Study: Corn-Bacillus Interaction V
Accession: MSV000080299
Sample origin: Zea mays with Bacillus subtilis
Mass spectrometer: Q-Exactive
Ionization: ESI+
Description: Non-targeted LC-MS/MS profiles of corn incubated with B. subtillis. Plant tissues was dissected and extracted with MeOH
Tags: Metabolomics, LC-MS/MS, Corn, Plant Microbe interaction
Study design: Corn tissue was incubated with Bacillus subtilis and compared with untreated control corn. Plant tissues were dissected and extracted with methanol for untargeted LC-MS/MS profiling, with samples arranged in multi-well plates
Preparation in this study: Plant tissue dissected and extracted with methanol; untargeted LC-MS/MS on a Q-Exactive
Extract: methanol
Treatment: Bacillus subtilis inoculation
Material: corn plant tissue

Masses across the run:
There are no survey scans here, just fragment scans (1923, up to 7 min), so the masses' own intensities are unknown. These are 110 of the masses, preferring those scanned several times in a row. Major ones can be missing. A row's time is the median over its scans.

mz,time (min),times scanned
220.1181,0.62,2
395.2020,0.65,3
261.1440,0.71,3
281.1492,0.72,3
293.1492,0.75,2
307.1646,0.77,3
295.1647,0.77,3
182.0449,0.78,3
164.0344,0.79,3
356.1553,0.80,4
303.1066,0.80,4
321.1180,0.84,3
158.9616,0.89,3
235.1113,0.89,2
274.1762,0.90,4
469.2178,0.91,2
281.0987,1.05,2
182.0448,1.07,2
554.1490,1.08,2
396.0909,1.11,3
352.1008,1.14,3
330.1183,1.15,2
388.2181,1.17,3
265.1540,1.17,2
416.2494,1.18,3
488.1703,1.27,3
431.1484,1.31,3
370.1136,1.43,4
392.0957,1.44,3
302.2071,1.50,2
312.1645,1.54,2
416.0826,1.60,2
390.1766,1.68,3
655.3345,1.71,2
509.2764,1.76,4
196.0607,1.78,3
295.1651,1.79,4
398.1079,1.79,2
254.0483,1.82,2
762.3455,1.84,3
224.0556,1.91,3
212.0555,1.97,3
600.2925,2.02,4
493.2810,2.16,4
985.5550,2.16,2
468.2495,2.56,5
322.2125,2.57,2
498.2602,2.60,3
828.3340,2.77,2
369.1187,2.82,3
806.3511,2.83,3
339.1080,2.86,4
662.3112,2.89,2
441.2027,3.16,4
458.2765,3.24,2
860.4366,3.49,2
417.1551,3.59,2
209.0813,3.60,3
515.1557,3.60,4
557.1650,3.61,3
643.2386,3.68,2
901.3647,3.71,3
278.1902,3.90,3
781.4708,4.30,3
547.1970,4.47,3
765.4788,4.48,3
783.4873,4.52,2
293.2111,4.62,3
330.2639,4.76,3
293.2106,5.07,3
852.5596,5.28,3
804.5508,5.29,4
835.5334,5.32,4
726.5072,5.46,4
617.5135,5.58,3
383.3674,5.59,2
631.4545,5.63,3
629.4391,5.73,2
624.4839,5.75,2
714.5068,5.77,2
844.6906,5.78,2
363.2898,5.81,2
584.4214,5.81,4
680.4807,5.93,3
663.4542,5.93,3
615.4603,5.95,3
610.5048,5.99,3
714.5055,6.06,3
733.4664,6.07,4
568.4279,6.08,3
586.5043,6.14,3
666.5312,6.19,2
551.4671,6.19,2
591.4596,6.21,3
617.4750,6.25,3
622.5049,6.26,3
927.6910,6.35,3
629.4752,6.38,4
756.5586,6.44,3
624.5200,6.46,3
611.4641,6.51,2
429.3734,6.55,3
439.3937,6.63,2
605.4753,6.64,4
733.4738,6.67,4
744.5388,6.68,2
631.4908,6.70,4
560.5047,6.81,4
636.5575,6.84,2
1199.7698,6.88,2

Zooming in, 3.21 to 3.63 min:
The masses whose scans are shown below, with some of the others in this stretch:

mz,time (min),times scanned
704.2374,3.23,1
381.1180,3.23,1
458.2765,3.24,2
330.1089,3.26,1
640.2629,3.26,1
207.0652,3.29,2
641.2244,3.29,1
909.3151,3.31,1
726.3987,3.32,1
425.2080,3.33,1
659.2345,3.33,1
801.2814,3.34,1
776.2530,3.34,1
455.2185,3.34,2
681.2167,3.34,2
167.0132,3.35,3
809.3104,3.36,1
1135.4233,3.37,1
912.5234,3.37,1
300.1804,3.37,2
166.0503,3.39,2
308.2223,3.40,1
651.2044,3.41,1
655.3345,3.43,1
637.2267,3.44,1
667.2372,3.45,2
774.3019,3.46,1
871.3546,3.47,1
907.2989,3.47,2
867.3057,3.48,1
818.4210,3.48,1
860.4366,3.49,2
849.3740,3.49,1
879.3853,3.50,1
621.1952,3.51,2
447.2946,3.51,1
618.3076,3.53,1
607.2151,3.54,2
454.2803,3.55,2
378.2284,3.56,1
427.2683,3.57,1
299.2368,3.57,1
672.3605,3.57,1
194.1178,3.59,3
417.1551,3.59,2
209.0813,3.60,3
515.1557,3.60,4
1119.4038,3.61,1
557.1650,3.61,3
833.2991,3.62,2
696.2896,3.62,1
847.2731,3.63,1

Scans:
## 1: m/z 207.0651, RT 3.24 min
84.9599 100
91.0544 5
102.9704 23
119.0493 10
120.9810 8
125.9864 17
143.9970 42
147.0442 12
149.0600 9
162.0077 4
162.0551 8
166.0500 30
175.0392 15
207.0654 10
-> Probably not a sample metabolite as such: calcium adduct ion, CaC5H15N2O4+.

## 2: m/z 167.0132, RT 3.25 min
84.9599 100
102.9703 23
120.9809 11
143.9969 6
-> Reads as inorganic or metal-containing ion.

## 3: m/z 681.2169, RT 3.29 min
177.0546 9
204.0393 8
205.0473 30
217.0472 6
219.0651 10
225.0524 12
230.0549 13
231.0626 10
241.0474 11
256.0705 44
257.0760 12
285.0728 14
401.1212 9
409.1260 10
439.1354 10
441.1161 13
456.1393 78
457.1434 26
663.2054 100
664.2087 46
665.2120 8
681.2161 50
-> Likely formula C33H38O14 ([M+Na]+, ion C33H38NaO14+).
Peak formulas, by exact mass: 177.0546 C10H9O3+; 205.0473 C9H10NaO4+; 217.0472 C10H10NaO4+; 219.0651 C12H11O4+; 225.0524 C12H10NaO3+; 230.0549 C11H11NaO4+•; 231.0626 C11H12NaO4+; 241.0474 C12H10NaO4+; 256.0705 C13H13NaO4+•; 285.0728 C14H14NaO5+; 409.1260 C21H22NaO7+; 439.1354 C22H24NaO8+; 663.2054 C33H36NaO13+ loss of H2O; 681.2161 C33H38NaO14+ precursor

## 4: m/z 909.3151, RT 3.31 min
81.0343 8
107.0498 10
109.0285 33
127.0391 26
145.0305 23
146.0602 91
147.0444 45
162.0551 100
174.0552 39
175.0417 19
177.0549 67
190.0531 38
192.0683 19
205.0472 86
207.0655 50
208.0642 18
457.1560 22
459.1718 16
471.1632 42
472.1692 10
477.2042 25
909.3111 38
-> Fragments with one fitting formula: 107.0498 C7H7O+, 81.0343 C5H5O+.

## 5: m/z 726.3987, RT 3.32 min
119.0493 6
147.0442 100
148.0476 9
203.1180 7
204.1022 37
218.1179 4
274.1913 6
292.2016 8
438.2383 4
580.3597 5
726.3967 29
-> Formula candidates: C36H60N3O10S+ 0.09.

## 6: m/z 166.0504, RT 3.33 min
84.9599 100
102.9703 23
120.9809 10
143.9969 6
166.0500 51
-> Probably not a sample metabolite as such: calcium adduct ion, CaC2H12N3O3+.

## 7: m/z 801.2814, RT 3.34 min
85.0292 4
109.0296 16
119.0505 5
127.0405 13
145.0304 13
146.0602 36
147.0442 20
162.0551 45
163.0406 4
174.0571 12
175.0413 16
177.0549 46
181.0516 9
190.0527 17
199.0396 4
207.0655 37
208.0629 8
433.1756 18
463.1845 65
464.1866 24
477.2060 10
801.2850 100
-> Ion formula probably C40H46N2NaO14+. Another ion of the same compound would help confirm this.
Peak formulas, by exact mass: 85.0292 C4H5O2+; 146.0602 C9H8NO+; 147.0442 C9H7O2+; 162.0551 C9H8NO2+; 177.0549 C10H9O3+; 181.0516 C12H7NO+•; 199.0396 C12H7O3+; 207.0655 C11H11O4+; 208.0629 C13H8N2O+•; 801.2850 C40H46N2NaO14+ precursor

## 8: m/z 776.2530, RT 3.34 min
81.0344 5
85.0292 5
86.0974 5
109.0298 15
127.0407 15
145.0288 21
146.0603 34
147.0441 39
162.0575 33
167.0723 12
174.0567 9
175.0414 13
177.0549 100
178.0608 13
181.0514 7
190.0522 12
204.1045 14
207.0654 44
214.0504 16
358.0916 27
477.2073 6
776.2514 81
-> Fragments with one fitting formula: 86.0974 C5H12N+, 85.0292 C4H5O2+, 81.0344 C5H5O+.

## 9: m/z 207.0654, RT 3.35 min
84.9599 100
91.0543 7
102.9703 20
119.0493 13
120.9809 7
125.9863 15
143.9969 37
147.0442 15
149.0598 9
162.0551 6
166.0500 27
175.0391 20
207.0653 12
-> Probably not a sample metabolite as such: calcium adduct ion, CaC5H15N2O4+. May be an in-source fragment.

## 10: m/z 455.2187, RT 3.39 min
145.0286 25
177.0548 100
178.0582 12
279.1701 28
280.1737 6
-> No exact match. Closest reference: Diferuloyl putrescine, COc1cc(C=CC(=O)NCCCCNC(=O)C=Cc2ccc(O)c(OC)c2)ccc1O ([M+H]+ 441.2020), shifted by +14.0157 (+CH2). That gives C25H30N2O6 ([M+H]+). Reads as one more CH2 (methylated form or homolog). The link is tentative.
Peak formulas, by exact mass: 145.0286 C9H5O2+; 177.0548 C10H9O3+; 279.1701 C15H23N2O3+ loss of C10H8O3

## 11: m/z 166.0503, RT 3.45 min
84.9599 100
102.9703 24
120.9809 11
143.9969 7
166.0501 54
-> Probably not a sample metabolite as such: calcium adduct ion, CaC2H12N3O3+.

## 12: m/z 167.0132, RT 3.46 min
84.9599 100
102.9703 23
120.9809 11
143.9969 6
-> Reads as inorganic or metal-containing ion.

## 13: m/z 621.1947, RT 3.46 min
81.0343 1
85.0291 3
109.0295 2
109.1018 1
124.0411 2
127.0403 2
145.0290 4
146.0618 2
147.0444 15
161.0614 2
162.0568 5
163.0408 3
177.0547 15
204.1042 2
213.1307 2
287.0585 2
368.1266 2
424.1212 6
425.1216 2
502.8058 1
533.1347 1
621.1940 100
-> Likely formula C31H34O12 ([M+Na]+, ion C31H34NaO12+). A better scan would help confirm this.
Peak formulas, by exact mass: 81.0343 C5H5O+; 85.0291 C4H5O2+; 109.1018 C8H13+; 145.0290 C9H5O2+; 147.0444 C9H7O2+; 177.0547 C10H9O3+; 368.1266 C21H20O6+•; 621.1940 C31H34NaO12+ precursor

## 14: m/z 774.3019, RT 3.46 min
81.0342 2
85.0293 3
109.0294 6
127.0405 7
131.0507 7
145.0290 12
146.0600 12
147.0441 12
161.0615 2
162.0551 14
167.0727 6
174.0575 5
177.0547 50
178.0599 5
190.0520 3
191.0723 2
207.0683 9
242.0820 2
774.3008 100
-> Fragments with one fitting formula: 109.0294 C6H5O2+, 85.0293 C4H5O2+.

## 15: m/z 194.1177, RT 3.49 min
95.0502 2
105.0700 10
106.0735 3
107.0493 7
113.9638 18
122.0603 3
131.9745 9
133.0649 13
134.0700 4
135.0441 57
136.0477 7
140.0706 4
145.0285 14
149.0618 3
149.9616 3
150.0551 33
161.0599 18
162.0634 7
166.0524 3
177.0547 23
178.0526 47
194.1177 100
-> Ion formula probably C11H16NO2+.

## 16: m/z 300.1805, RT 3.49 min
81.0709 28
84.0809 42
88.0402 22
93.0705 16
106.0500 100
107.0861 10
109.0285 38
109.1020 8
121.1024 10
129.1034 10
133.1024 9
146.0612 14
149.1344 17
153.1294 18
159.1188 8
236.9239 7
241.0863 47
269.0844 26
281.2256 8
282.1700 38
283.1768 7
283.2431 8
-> Composition C15H26NO5+; not identified further.
Peak formulas, by exact mass: 81.0709 C6H9+; 84.0809 C5H10N+; 88.0402 C3H6NO2+; 93.0705 C7H9+; 106.0500 C3H8NO3+ loss of C12H18O2; 107.0861 C8H11+ loss of C7H15NO5; 109.0285 C6H5O2+ loss of C9H21NO3; 109.1020 C8H13+ loss of C7H13NO5; 282.1700 C15H24NO4+ loss of H2O

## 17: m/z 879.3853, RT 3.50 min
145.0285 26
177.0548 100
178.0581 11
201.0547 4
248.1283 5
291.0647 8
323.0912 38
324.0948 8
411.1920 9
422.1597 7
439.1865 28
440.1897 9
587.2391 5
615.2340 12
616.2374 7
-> Likely formula C48H54N4O12 ([M+H]+, ion C48H55N4O12+).
Peak formulas, by exact mass: 145.0285 C9H5O2+; 177.0548 C10H9O3+; 201.0547 C12H9O3+; 248.1283 C14H18NO3+; 291.0647 C18H11O4+; 411.1920 C23H27N2O5+; 422.1597 C24H24NO6+; 439.1865 C24H27N2O6+; 587.2391 C33H35N2O8+; 615.2340 C34H35N2O9+; 616.2374 C31H38NO12+

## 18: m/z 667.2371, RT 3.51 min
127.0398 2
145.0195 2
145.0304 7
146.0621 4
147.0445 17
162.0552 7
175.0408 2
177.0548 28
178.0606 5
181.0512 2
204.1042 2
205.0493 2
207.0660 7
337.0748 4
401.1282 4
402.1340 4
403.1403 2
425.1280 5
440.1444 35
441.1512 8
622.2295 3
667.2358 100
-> Tentatively COc1cc(C(O)C(CO)Oc2c(OC)cc(C3OCC4C(c5cc(OC)c(O)c(OC)c5)OCC34)cc2OC)cc(OC)c1O or a related isomer (C33H40O13, [M+Na]+). Class: Furanoid lignans.
Peak formulas, by exact mass: 127.0398 C6H7O3+; 147.0445 C9H7O2+; 177.0548 C10H9O3+; 205.0493 C11H9O4+; 207.0660 C11H11O4+; 337.0748 C10H18NaO11+; 441.1512 C22H26NaO8+; 667.2358 C33H40NaO13+ precursor
Structure candidates for C33H40O13 [M+Na]+, most likely first: COc1cc(C(O)C(CO)Oc2c(OC)cc(C3OCC4C(c5cc(OC)c(O)c(OC)c5)OCC34)cc2OC)cc(OC)c1O, p=11%; COc1cc(C2OCC3C(c4cc(OC)c(OC(CO)C(O)c5ccc(OC)c(O)c5OC)c(OC)c4)OCC23)cc(OC)c1O, p=3%; something else, p=86%

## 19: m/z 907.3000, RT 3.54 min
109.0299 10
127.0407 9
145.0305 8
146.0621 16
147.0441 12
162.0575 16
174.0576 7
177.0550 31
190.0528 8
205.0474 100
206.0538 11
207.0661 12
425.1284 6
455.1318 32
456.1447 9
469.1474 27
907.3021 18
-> Ion formula probably C44H52NaO19+.
Peak formulas, by exact mass: 147.0441 C9H7O2+; 177.0550 C10H9O3+; 205.0474 C9H10NaO4+; 207.0661 C11H11O4+; 907.3021 C44H52NaO19+ precursor

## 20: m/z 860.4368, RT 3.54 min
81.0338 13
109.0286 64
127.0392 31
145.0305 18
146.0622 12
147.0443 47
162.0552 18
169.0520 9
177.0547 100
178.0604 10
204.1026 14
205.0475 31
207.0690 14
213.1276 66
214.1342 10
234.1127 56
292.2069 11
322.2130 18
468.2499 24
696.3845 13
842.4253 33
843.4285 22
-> Losses from the precursor: H2O to 842.4253. Fragments with one fitting formula: 127.0392 C6H7O3+, 81.0338 C5H5O+.

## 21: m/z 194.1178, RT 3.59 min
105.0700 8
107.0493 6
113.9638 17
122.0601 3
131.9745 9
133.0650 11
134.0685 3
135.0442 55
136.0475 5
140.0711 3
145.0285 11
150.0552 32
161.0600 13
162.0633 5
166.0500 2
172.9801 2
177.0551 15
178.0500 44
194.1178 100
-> Likely formula C11H15NO2 ([M+H]+, ion C11H16NO2+).
Peak formulas, by exact mass: 105.0700 C8H9+ loss of C3H7NO2; 107.0493 C7H7O+ loss of C4H9NO; 122.0601 C7H8NO+ loss of C4H8O; 133.0650 C9H9O+ loss of C2H7NO; 135.0442 C8H7O2+ loss of C3H9N; 140.0711 C7H10NO2+ loss of C4H6; 150.0552 C8H8NO2+ loss of C3H8; 194.1178 C11H16NO2+ precursor

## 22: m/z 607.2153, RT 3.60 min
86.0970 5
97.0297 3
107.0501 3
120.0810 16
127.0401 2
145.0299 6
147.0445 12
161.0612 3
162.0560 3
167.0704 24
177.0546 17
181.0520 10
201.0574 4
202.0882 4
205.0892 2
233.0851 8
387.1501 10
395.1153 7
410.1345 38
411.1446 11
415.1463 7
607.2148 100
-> Fragments with one fitting formula: 120.0810 C8H10N+, 107.0501 C7H7O+, 86.0970 C5H12N+. Possible markers: 120.0810 (phenylalanine immonium).

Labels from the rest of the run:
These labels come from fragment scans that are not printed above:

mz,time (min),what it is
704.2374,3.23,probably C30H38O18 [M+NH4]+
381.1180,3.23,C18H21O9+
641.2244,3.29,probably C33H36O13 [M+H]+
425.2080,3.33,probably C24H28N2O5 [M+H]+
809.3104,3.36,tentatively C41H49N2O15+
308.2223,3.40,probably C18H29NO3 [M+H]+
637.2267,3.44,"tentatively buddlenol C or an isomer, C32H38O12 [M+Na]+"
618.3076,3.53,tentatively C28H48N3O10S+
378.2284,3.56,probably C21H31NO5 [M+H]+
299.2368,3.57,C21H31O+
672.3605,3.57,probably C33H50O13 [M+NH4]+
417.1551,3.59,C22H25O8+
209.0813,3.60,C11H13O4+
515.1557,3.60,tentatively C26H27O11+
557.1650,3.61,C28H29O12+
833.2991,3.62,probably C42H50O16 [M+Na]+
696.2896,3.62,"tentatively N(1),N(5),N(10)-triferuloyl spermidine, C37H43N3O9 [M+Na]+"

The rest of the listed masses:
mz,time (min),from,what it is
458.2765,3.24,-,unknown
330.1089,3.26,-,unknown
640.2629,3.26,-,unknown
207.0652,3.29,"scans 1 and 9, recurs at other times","probably a calcium adduct ion (perhaps background, or a peak's tail)"
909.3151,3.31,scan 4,unknown
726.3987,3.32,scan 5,unknown
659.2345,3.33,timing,probably [M+H]+ of the molecule that gives 681.2167 (C33H38O14)
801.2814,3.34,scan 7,tentatively C40H46N2NaO14+
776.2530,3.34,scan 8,unknown
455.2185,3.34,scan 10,probably C25H30N2O6 [M+H]+
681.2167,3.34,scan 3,probably C33H38O14 [M+Na]+
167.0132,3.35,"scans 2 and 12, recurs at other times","probably an inorganic or metal-containing ion (perhaps background, or a peak's tail)"
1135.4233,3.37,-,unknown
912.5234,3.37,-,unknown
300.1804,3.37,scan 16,C15H26NO5+
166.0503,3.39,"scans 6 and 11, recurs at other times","probably a calcium adduct ion (perhaps background, or a peak's tail)"
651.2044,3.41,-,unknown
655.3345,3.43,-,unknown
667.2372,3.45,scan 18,"tentatively COc1cc(C(O)C(CO)Oc2c(OC)cc(C3OCC4C(c5cc(OC)c(O)c(OC)c5)OCC34)cc2OC)cc(OC)c1O or an isomer, C33H40O13 [M+Na]+"
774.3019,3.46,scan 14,unknown
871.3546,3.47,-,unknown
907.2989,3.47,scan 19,tentatively C44H52NaO19+
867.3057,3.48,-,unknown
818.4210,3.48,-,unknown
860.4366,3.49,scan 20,unknown
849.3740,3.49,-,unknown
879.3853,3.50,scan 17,probably C48H54N4O12 [M+H]+
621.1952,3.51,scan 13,probably C31H34O12 [M+Na]+
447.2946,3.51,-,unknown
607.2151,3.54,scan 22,unknown
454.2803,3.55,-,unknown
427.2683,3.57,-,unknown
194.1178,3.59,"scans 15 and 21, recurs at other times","probably C11H15NO2 [M+H]+ (perhaps background, or a peak's tail)"
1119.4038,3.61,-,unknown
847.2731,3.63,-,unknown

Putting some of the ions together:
- At 3.34 min, 2 masses probably come from one molecule, C33H38O14: 681.2167 [M+Na]+ and 659.2345 [M+H]+.